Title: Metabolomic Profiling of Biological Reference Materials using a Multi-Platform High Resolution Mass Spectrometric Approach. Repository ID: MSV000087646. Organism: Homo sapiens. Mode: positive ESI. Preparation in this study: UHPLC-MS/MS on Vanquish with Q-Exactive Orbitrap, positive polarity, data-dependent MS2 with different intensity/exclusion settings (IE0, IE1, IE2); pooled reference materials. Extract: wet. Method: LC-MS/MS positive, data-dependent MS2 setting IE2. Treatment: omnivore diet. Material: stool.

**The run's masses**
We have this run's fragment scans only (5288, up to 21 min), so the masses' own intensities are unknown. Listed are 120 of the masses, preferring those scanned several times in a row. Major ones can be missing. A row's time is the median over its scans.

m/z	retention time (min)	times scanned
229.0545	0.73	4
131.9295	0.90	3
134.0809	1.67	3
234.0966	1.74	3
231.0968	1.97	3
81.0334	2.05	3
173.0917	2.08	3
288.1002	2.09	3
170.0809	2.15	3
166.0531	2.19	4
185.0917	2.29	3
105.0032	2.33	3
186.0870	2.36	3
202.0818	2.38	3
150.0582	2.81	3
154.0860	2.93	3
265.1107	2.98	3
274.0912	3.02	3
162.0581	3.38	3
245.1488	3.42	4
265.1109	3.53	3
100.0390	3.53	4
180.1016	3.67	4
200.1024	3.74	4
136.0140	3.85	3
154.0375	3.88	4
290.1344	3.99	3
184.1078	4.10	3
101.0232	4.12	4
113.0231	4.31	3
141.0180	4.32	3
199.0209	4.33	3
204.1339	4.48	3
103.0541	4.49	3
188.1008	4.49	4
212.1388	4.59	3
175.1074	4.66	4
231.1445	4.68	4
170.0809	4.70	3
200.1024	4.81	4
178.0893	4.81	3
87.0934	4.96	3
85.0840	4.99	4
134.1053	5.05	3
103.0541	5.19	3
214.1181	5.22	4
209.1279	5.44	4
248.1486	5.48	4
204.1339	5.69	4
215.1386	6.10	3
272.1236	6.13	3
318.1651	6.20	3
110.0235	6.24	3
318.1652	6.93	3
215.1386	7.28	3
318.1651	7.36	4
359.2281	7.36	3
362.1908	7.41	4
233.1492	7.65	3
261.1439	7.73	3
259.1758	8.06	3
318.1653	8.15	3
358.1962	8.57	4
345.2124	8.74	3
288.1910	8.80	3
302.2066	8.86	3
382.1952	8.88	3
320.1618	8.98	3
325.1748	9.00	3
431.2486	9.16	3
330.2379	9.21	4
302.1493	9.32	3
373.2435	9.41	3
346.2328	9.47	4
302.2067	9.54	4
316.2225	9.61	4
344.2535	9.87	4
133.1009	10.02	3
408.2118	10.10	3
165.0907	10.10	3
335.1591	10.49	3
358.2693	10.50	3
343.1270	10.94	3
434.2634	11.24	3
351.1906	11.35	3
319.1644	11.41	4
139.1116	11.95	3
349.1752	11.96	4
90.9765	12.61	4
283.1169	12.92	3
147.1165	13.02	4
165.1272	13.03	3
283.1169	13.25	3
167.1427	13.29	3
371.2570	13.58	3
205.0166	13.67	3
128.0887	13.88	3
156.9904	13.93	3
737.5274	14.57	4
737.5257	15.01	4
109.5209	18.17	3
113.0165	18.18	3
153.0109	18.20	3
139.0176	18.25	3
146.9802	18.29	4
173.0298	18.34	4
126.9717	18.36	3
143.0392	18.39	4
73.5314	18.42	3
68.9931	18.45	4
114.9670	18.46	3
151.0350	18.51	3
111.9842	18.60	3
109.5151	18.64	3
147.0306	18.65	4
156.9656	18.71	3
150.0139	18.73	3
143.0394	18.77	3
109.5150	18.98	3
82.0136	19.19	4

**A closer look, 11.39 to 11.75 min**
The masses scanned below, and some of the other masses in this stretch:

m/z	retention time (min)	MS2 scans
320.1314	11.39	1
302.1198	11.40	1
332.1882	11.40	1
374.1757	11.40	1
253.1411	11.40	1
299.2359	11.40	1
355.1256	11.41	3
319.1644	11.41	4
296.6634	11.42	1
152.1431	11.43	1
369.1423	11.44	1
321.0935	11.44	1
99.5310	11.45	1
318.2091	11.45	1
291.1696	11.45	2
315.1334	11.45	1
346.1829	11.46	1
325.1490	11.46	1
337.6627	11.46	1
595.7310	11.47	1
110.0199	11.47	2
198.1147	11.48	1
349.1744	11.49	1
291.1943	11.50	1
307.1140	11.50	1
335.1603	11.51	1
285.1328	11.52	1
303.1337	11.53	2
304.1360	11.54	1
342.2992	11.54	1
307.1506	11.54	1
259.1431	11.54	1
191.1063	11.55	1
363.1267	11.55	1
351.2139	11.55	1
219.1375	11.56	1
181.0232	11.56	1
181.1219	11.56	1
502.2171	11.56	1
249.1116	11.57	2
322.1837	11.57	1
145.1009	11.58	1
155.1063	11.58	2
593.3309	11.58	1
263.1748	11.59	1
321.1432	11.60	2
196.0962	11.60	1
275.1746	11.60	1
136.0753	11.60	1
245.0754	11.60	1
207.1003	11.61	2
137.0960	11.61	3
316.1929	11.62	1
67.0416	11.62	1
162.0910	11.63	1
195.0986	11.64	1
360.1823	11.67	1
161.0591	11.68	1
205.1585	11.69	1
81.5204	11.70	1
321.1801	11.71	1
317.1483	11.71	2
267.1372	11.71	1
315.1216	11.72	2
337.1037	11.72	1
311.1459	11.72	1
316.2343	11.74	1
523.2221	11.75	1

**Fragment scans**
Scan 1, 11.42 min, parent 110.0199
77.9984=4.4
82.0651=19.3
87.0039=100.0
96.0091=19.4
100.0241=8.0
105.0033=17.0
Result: Reads as inorganic or metal-containing ion. This scan alone may not settle the call.

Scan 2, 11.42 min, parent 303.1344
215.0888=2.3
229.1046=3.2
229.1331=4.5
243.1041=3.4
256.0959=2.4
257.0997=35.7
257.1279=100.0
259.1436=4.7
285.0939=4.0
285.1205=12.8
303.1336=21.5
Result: Best ion formula, uncertain: C16H19N2O4+. This scan alone may not settle the call.
Peak formulas, by exact mass: 303.1336 C16H19N2O4+ (precursor); 259.1436 C15H19N2O2+ loss of CO2; 257.1279 C15H17N2O2+ loss of CH2O2; 229.1331 C14H17N2O+ loss of C2H2O3

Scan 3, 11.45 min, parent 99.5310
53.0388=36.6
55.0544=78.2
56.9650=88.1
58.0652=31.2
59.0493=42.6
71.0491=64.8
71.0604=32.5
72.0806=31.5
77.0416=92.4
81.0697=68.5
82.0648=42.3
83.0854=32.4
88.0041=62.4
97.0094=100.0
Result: No confident match or formula.

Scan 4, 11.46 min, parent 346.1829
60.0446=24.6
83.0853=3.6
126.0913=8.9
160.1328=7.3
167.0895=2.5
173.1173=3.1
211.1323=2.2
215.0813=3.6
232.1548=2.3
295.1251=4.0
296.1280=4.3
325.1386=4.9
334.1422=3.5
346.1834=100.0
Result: Ranked ion formulas (unconfirmed): C20H28NO2S+, score 0.25. Low-mass fragments fit 173.1173 C9H17O3+, 160.1328 C8H18NO2+, 126.0913 C7H12NO+, 83.0853 C6H11+, 60.0446 C2H6NO+.

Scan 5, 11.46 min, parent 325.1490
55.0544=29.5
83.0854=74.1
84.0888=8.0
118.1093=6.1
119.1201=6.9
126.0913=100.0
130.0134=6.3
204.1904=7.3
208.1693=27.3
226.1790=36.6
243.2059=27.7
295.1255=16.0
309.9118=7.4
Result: Low-mass fragments fit 126.0913 C7H12NO+, 83.0854 C6H11+, 55.0544 C4H7+.

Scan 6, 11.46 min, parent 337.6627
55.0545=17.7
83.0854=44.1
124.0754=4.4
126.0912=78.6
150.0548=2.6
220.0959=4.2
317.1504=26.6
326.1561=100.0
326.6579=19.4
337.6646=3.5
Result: Low-mass fragments fit 126.0912 C7H12NO+, 83.0854 C6H11+, 55.0545 C4H7+.

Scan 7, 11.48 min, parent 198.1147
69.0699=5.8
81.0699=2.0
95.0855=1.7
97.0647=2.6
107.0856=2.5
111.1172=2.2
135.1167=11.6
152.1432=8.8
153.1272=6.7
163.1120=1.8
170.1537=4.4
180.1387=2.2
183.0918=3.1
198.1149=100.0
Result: No annotation.

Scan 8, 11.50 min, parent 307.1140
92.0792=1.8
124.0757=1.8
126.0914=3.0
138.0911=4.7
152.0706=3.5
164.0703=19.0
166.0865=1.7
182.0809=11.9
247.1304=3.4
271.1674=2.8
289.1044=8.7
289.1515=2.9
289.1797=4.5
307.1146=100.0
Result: Ranked ion formulas (unconfirmed): C12H23N2O3S2+, score 0.14. Precursor loses H2O to 289.1044.

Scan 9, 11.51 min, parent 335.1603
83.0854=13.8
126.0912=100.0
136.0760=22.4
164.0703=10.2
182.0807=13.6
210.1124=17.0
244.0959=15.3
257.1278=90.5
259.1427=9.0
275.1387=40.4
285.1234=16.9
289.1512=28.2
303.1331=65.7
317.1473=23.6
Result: Ion C17H23N2O5+, likely [M+H]+ of C17H22N2O5; structure open.
Peak formulas, by exact mass: 303.1331 C16H19N2O4+ loss of CH4O; 285.1234 C16H17N2O3+; 275.1387 C15H19N2O3+ loss of C2H4O2; 257.1278 C15H17N2O2+ loss of C2H6O3; 244.0959 C14H14NO3+ loss of C3H9NO2; 210.1124 C11H16NO3+ loss of C6H7NO2; 182.0807 C9H12NO3+ loss of C8H11NO2; 164.0703 C9H10NO2+ loss of C8H13NO3; 136.0760 C8H10NO+ loss of C9H13NO4; 126.0912 C7H12NO+; 83.0854 C6H11+

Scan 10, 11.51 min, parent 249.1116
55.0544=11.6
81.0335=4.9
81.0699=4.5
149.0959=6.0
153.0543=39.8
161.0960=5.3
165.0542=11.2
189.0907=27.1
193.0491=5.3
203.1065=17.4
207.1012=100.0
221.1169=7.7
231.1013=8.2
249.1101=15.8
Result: Composition C14H17O4+; not identified further.
Peak formulas, by exact mass: 249.1101 C14H17O4+ (precursor); 231.1013 C14H15O3+ loss of H2O; 221.1169 C13H17O3+ loss of CO; 207.1012 C12H15O3+ loss of C2H2O; 203.1065 C13H15O2+ loss of CH2O2; 193.0491 C10H9O4+ loss of C4H8; 189.0907 C12H13O2+ loss of C2H4O2; 165.0542 C9H9O3+ loss of C5H8O; 161.0960 C11H13O+ loss of C3H4O3; 153.0543 C8H9O3+ loss of C6H8O; 149.0959 C10H13O+ loss of C4H4O3; 81.0699 C6H9+ loss of C8H8O4; 81.0335 C5H5O+ loss of C9H12O3; 55.0544 C4H7+ loss of C10H10O4

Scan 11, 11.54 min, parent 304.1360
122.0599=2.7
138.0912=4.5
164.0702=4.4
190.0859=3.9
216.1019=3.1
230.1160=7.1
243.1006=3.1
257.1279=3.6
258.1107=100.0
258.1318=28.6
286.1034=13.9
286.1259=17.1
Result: Precursor loses H2O to 286.1259, CH2O2 to 258.1318.

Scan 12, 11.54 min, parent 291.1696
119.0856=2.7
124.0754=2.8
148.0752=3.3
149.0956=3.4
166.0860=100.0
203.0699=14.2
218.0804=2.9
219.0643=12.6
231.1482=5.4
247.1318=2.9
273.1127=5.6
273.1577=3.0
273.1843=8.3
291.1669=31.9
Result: Best ion formula, uncertain: C16H23N2O3+.
Peak formulas, by exact mass: 291.1669 C16H23N2O3+ (precursor); 231.1482 C14H19N2O+ loss of C2H4O2; 203.0699 C12H11O3+ loss of C4H12N2; 166.0860 C9H12NO2+ loss of C7H11NO

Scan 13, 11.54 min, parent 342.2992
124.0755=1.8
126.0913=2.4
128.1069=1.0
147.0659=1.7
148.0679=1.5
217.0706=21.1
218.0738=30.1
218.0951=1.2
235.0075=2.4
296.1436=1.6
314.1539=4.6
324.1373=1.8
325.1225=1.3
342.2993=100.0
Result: Low-mass fragments fit 126.0913 C7H12NO+, 124.0755 C7H10NO+.

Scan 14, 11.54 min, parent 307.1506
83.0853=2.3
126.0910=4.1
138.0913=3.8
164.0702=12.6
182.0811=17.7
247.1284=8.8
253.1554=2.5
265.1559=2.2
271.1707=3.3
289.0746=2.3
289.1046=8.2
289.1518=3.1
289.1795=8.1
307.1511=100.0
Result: Low-mass fragments fit 138.0913 C8H12NO+, 126.0910 C7H12NO+, 83.0853 C6H11+.

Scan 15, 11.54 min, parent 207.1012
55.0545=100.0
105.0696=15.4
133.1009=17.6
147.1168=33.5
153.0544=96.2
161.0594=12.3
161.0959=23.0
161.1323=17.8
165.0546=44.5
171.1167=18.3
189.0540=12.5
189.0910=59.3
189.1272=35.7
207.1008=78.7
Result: Composition C12H15O3+; not identified further.
Peak formulas, by exact mass: 207.1008 C12H15O3+ (precursor); 189.0910 C12H13O2+ loss of H2O; 165.0546 C9H9O3+ loss of C3H6; 161.0959 C11H13O+ loss of CH2O2; 161.0594 C10H9O2+ loss of C2H6O; 153.0544 C8H9O3+ loss of C4H6; 133.1009 C10H13+ loss of C2H2O3; 105.0696 C8H9+ loss of C4H6O3; 55.0545 C4H7+ loss of C8H8O3

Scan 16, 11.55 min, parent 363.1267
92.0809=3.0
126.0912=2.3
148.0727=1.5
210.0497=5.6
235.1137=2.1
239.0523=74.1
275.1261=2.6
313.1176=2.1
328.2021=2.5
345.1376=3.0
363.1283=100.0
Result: Ranked ion formulas (unconfirmed): C20H19N4OS+, score 0.33.

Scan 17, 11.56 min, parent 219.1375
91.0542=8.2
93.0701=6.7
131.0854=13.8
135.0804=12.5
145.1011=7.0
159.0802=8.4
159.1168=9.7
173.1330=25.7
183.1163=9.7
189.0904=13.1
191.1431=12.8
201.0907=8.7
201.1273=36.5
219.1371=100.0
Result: Composition C14H19O2+; not identified further.
Peak formulas, by exact mass: 219.1371 C14H19O2+ (precursor); 201.1273 C14H17O+ loss of H2O; 191.1431 C13H19O+ loss of CO; 189.0904 C12H13O2+ loss of C2H6; 183.1163 C14H15+ loss of 2 H2O; 173.1330 C13H17+ loss of CH2O2; 159.1168 C12H15+ loss of C2H4O2; 159.0802 C11H11O+ loss of C3H8O; 145.1011 C11H13+ loss of C3H6O2; 135.0804 C9H11O+ loss of C5H8O; 131.0854 C10H11+ loss of C4H8O2; 93.0701 C7H9+ loss of C7H10O2; 91.0542 C7H7+ loss of C7H12O2

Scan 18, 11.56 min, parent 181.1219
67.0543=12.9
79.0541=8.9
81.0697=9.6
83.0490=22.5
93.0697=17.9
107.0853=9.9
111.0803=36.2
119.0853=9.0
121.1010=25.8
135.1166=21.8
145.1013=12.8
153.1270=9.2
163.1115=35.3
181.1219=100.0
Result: Composition C11H17O2+; not identified further.
Peak formulas, by exact mass: 181.1219 C11H17O2+ (precursor); 163.1115 C11H15O+ loss of H2O; 153.1270 C10H17O+ loss of CO; 145.1013 C11H13+ loss of 2 H2O; 135.1166 C10H15+ loss of CH2O2; 121.1010 C9H13+ loss of C2H4O2; 119.0853 C9H11+ loss of C2H6O2; 111.0803 C7H11O+ loss of C4H6O; 107.0853 C8H11+ loss of C3H6O2; 93.0697 C7H9+ loss of C4H8O2; 83.0490 C5H7O+ loss of C6H10O; 81.0697 C6H9+ loss of C5H8O2; 79.0541 C6H7+ loss of C5H10O2; 67.0543 C5H7+ loss of C6H10O2

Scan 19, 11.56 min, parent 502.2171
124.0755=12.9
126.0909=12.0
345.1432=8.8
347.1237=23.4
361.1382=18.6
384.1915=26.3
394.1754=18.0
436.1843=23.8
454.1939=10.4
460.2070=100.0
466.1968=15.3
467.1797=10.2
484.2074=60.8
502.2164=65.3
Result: Best ion formula, uncertain: C25H32N3O8+.
Peak formulas, by exact mass: 502.2164 C25H32N3O8+ (precursor); 484.2074 C25H30N3O7+ loss of H2O; 467.1797 C25H27N2O7+ loss of H2O + NH3; 466.1968 C25H28N3O6+ loss of 2 H2O; 460.2070 C23H30N3O7+ loss of C2H2O; 436.1843 C21H28N2O8+•; 394.1754 C22H24N3O4+ loss of C3H8O4; 384.1915 C21H26N3O4+ loss of C4H6O4; 361.1382 C18H21N2O6+ loss of C7H11NO2; 347.1237 C17H19N2O6+ loss of C8H13NO2; 345.1432 C18H21N2O5+ loss of C7H11NO3; 126.0909 C7H12NO+; 124.0755 C7H10NO+

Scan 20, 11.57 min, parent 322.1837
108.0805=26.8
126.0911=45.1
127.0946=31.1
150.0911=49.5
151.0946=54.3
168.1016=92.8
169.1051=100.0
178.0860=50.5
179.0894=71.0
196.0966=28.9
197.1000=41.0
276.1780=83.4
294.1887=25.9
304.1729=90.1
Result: Precursor loses H2O to 304.1729, CO to 294.1887, CH2O2 to 276.1780. Low-mass fragments fit 150.0911 C9H12NO+, 126.0911 C7H12NO+, 108.0805 C7H10N+.

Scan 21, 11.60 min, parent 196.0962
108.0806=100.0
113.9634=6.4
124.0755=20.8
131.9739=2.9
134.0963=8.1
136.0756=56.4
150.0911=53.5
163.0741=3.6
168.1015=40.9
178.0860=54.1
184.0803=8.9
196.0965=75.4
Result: Composition C10H14NO3+; not identified further.
Peak formulas, by exact mass: 196.0965 C10H14NO3+ (precursor); 178.0860 C10H12NO2+ loss of H2O; 168.1015 C9H14NO2+ loss of CO; 150.0911 C9H12NO+ loss of CH2O2; 136.0756 C8H10NO+ loss of C2H4O2; 134.0963 C9H12N+ loss of CH2O3; 124.0755 C7H10NO+ loss of C3H4O2; 108.0806 C7H10N+ loss of C3H4O3

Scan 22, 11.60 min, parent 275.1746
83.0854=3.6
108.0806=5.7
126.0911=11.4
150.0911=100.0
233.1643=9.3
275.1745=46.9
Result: Best ion formula, uncertain: C16H23N2O2+.
Peak formulas, by exact mass: 275.1745 C16H23N2O2+ (precursor); 233.1643 C14H21N2O+ loss of C2H2O; 150.0911 C9H12NO+ loss of C7H11NO; 126.0911 C7H12NO+ loss of C9H11NO; 108.0806 C7H10N+ loss of C9H13NO2

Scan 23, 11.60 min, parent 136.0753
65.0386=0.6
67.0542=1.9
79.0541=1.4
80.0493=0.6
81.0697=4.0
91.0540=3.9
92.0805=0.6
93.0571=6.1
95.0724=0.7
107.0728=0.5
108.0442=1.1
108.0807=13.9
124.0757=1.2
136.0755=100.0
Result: Composition C8H10NO+; not identified further. May be an in-source fragment.
Peak formulas, by exact mass: 136.0755 C8H10NO+ (precursor); 108.0807 C7H10N+ loss of CO; 108.0442 C6H6NO+ loss of C2H4; 93.0571 C6H7N+•; 91.0540 C7H7+ loss of CH3NO; 81.0697 C6H9+ loss of C2HNO; 79.0541 C6H7+ loss of C2H3NO; 67.0542 C5H7+ loss of C3H3NO; 65.0386 C5H5+ loss of C3H5NO

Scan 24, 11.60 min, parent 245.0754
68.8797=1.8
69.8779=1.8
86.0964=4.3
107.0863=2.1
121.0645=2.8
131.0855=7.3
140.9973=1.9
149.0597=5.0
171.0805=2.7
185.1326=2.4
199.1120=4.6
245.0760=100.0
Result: Low-mass fragments fit 131.0855 C10H11+, 86.0964 C5H12N+.

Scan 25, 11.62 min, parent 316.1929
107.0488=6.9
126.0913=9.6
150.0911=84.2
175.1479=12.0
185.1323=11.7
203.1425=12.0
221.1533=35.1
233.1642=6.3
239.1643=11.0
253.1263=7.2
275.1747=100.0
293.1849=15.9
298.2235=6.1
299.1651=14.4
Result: Best ion formula, uncertain: C16H30NO3S+. This scan alone may not settle the call.
Peak formulas, by exact mass: 239.1643 C14H23O3+ loss of C2H7NS; 221.1533 C14H21O2+; 203.1425 C14H19O+; 185.1323 C14H17+; 175.1479 C13H19+; 150.0911 C9H12NO+; 126.0913 C7H12NO+ loss of C9H18O2S; 107.0488 C7H7O+

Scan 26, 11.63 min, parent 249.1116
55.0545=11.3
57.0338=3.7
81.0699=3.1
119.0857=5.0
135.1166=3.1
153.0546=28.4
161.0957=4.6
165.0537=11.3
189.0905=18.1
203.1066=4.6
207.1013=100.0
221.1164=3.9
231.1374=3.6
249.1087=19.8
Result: Composition C14H17O4+; not identified further.
Peak formulas, by exact mass: 249.1087 C14H17O4+ (precursor); 207.1013 C12H15O3+ loss of C2H2O; 203.1066 C13H15O2+ loss of CH2O2; 189.0905 C12H13O2+ loss of C2H4O2; 165.0537 C9H9O3+ loss of C5H8O; 161.0957 C11H13O+ loss of C3H4O3; 153.0546 C8H9O3+ loss of C6H8O; 119.0857 C9H11+ loss of C5H6O4; 55.0545 C4H7+ loss of C10H10O4

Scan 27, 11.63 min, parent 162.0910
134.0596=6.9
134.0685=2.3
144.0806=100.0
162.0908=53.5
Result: Ion C10H12NO+, likely [M+H]+ of C10H11NO; structure open.
Candidates for C10H11NO [M+H]+, with the chance of each: Indole-3-ethanol, OCCc1c[nH]c2ccccc12 (0.33); Dereplicator Identification - Pediculine, CC1C=C(CO)c2ccncc21 (0.09); other (0.58)
Peak formulas, by exact mass: 162.0908 C10H12NO+ (precursor); 144.0806 C10H10N+ loss of H2O; 134.0596 C8H8NO+ loss of C2H4

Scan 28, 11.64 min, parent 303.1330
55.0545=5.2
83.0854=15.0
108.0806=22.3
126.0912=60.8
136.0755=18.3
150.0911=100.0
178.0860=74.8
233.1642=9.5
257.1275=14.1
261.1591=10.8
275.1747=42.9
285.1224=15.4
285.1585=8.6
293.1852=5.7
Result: Ion C16H19N2O4+, likely [M+H]+ of C16H18N2O4; structure open.
Peak formulas, by exact mass: 285.1224 C16H17N2O3+ loss of H2O; 257.1275 C15H17N2O2+ loss of CH2O2; 178.0860 C10H12NO2+ loss of C6H7NO2; 150.0911 C9H12NO+ loss of C7H7NO3; 136.0755 C8H10NO+ loss of C8H9NO3; 126.0912 C7H12NO+ loss of C9H7NO3; 108.0806 C7H10N+ loss of C9H9NO4; 83.0854 C6H11+; 55.0545 C4H7+

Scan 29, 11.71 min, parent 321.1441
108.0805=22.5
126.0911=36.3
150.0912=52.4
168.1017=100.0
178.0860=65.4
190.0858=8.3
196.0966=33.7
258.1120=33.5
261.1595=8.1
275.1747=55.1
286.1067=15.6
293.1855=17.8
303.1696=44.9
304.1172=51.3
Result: Composition C16H21N2O5+; not identified further. Another ion of the same compound would help confirm this.
Peak formulas, by exact mass: 304.1172 C16H18NO5+ loss of NH3; 286.1067 C16H16NO4+ loss of H2O + NH3; 258.1120 C15H16NO3+ loss of CH5NO2; 196.0966 C10H14NO3+ loss of C6H7NO2; 190.0858 C11H12NO2+ loss of C5H9NO3; 178.0860 C10H12NO2+ loss of C6H9NO3; 168.1017 C9H14NO2+ loss of C7H7NO3; 150.0912 C9H12NO+ loss of C7H9NO4; 126.0911 C7H12NO+ loss of C9H9NO4; 108.0805 C7H10N+

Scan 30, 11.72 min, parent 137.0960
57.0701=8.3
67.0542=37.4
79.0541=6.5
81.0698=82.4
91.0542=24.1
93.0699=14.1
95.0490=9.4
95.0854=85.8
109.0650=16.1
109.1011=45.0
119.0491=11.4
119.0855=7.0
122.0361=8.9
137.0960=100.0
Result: Composition C9H13O+; not identified further.
Candidates for C9H12O [M+H]+, with the chance of each: 4-Ethyl-2-methylphenol, CCc1ccc(O)c(C)c1 (0.05); 2-Ethyl-6-methylphenol, CCc1cccc(C)c1O (0.04); Cc1ccc(C(C)O)cc1 (0.04); 2-Ethyl-4-methylphenol, CCc1cc(C)ccc1O (0.03); other (0.84)
Peak formulas, by exact mass: 137.0960 C9H13O+ (precursor); 119.0855 C9H11+ loss of H2O; 109.1011 C8H13+ loss of CO; 109.0650 C7H9O+ loss of C2H4; 95.0854 C7H11+ loss of C2H2O; 95.0490 C6H7O+ loss of C3H6; 93.0699 C7H9+ loss of C2H4O; 91.0542 C7H7+ loss of C2H6O; 81.0698 C6H9+ loss of C3H4O; 79.0541 C6H7+ loss of C3H6O; 67.0542 C5H7+ loss of C4H6O; 57.0701 C4H9+ loss of C5H4O

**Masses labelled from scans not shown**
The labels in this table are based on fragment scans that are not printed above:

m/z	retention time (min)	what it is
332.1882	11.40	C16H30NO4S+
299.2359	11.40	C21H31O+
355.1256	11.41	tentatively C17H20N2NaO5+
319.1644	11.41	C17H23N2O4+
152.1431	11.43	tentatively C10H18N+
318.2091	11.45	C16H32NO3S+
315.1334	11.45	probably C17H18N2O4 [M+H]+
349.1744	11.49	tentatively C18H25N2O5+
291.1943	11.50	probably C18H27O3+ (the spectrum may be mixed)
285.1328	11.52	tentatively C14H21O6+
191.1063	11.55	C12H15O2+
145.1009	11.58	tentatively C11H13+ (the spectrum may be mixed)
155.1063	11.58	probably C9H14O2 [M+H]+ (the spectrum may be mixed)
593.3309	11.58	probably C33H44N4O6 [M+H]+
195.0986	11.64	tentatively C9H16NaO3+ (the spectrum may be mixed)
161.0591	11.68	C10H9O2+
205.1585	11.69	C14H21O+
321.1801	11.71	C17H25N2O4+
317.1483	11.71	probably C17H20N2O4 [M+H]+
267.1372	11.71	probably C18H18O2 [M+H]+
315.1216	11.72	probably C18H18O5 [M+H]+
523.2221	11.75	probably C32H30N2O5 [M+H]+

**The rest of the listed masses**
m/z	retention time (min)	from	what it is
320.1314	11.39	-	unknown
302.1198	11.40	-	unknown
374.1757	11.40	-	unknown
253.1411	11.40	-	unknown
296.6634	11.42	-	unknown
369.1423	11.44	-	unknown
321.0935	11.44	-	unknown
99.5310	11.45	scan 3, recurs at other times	unknown (perhaps background, or a peak's tail)
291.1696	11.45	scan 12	tentatively C16H23N2O3+
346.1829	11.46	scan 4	unknown
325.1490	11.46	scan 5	unknown
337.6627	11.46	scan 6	unknown
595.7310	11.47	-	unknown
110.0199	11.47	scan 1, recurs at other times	probably an inorganic or metal-containing ion (perhaps background, or a peak's tail)
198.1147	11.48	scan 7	unknown
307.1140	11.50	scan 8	unknown
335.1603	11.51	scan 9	probably C17H22N2O5 [M+H]+
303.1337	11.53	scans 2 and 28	probably C16H18N2O4 [M+H]+
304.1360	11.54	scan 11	unknown
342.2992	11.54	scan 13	unknown
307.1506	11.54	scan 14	unknown
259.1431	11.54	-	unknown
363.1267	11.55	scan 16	unknown
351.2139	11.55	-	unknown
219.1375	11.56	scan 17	C14H19O2+
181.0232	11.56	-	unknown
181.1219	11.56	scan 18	C11H17O2+
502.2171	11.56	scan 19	tentatively C25H32N3O8+
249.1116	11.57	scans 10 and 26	C14H17O4+
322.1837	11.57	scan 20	unknown
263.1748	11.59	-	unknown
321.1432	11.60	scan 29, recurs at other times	probably C16H21N2O5+ (perhaps background, or a peak's tail)
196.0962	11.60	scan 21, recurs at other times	C10H14NO3+ (perhaps background, or a peak's tail)
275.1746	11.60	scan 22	tentatively C16H23N2O2+
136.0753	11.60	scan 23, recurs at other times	C8H10NO+ (perhaps background, or a peak's tail)
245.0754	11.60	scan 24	unknown
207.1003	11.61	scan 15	C12H15O3+
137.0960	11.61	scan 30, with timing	probably [M+H-H2O]+ of the molecule that gives 155.1063 (C9H14O2)
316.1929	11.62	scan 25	tentatively C16H30NO3S+
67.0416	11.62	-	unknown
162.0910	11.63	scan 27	probably C10H11NO [M+H]+
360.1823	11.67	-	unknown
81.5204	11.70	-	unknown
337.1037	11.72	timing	probably [M+Na]+ of the molecule that gives 315.1216 (C18H18O5)
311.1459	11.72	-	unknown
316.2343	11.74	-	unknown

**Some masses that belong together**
- At 11.58 min, 2 masses probably come from one molecule, C9H14O2: 155.1063 [M+H]+ and 137.0960 [M+H-H2O]+.
- At 11.72 min, 2 masses probably come from one molecule, C18H18O5: 315.1216 [M+H]+ and 337.1037 [M+Na]+.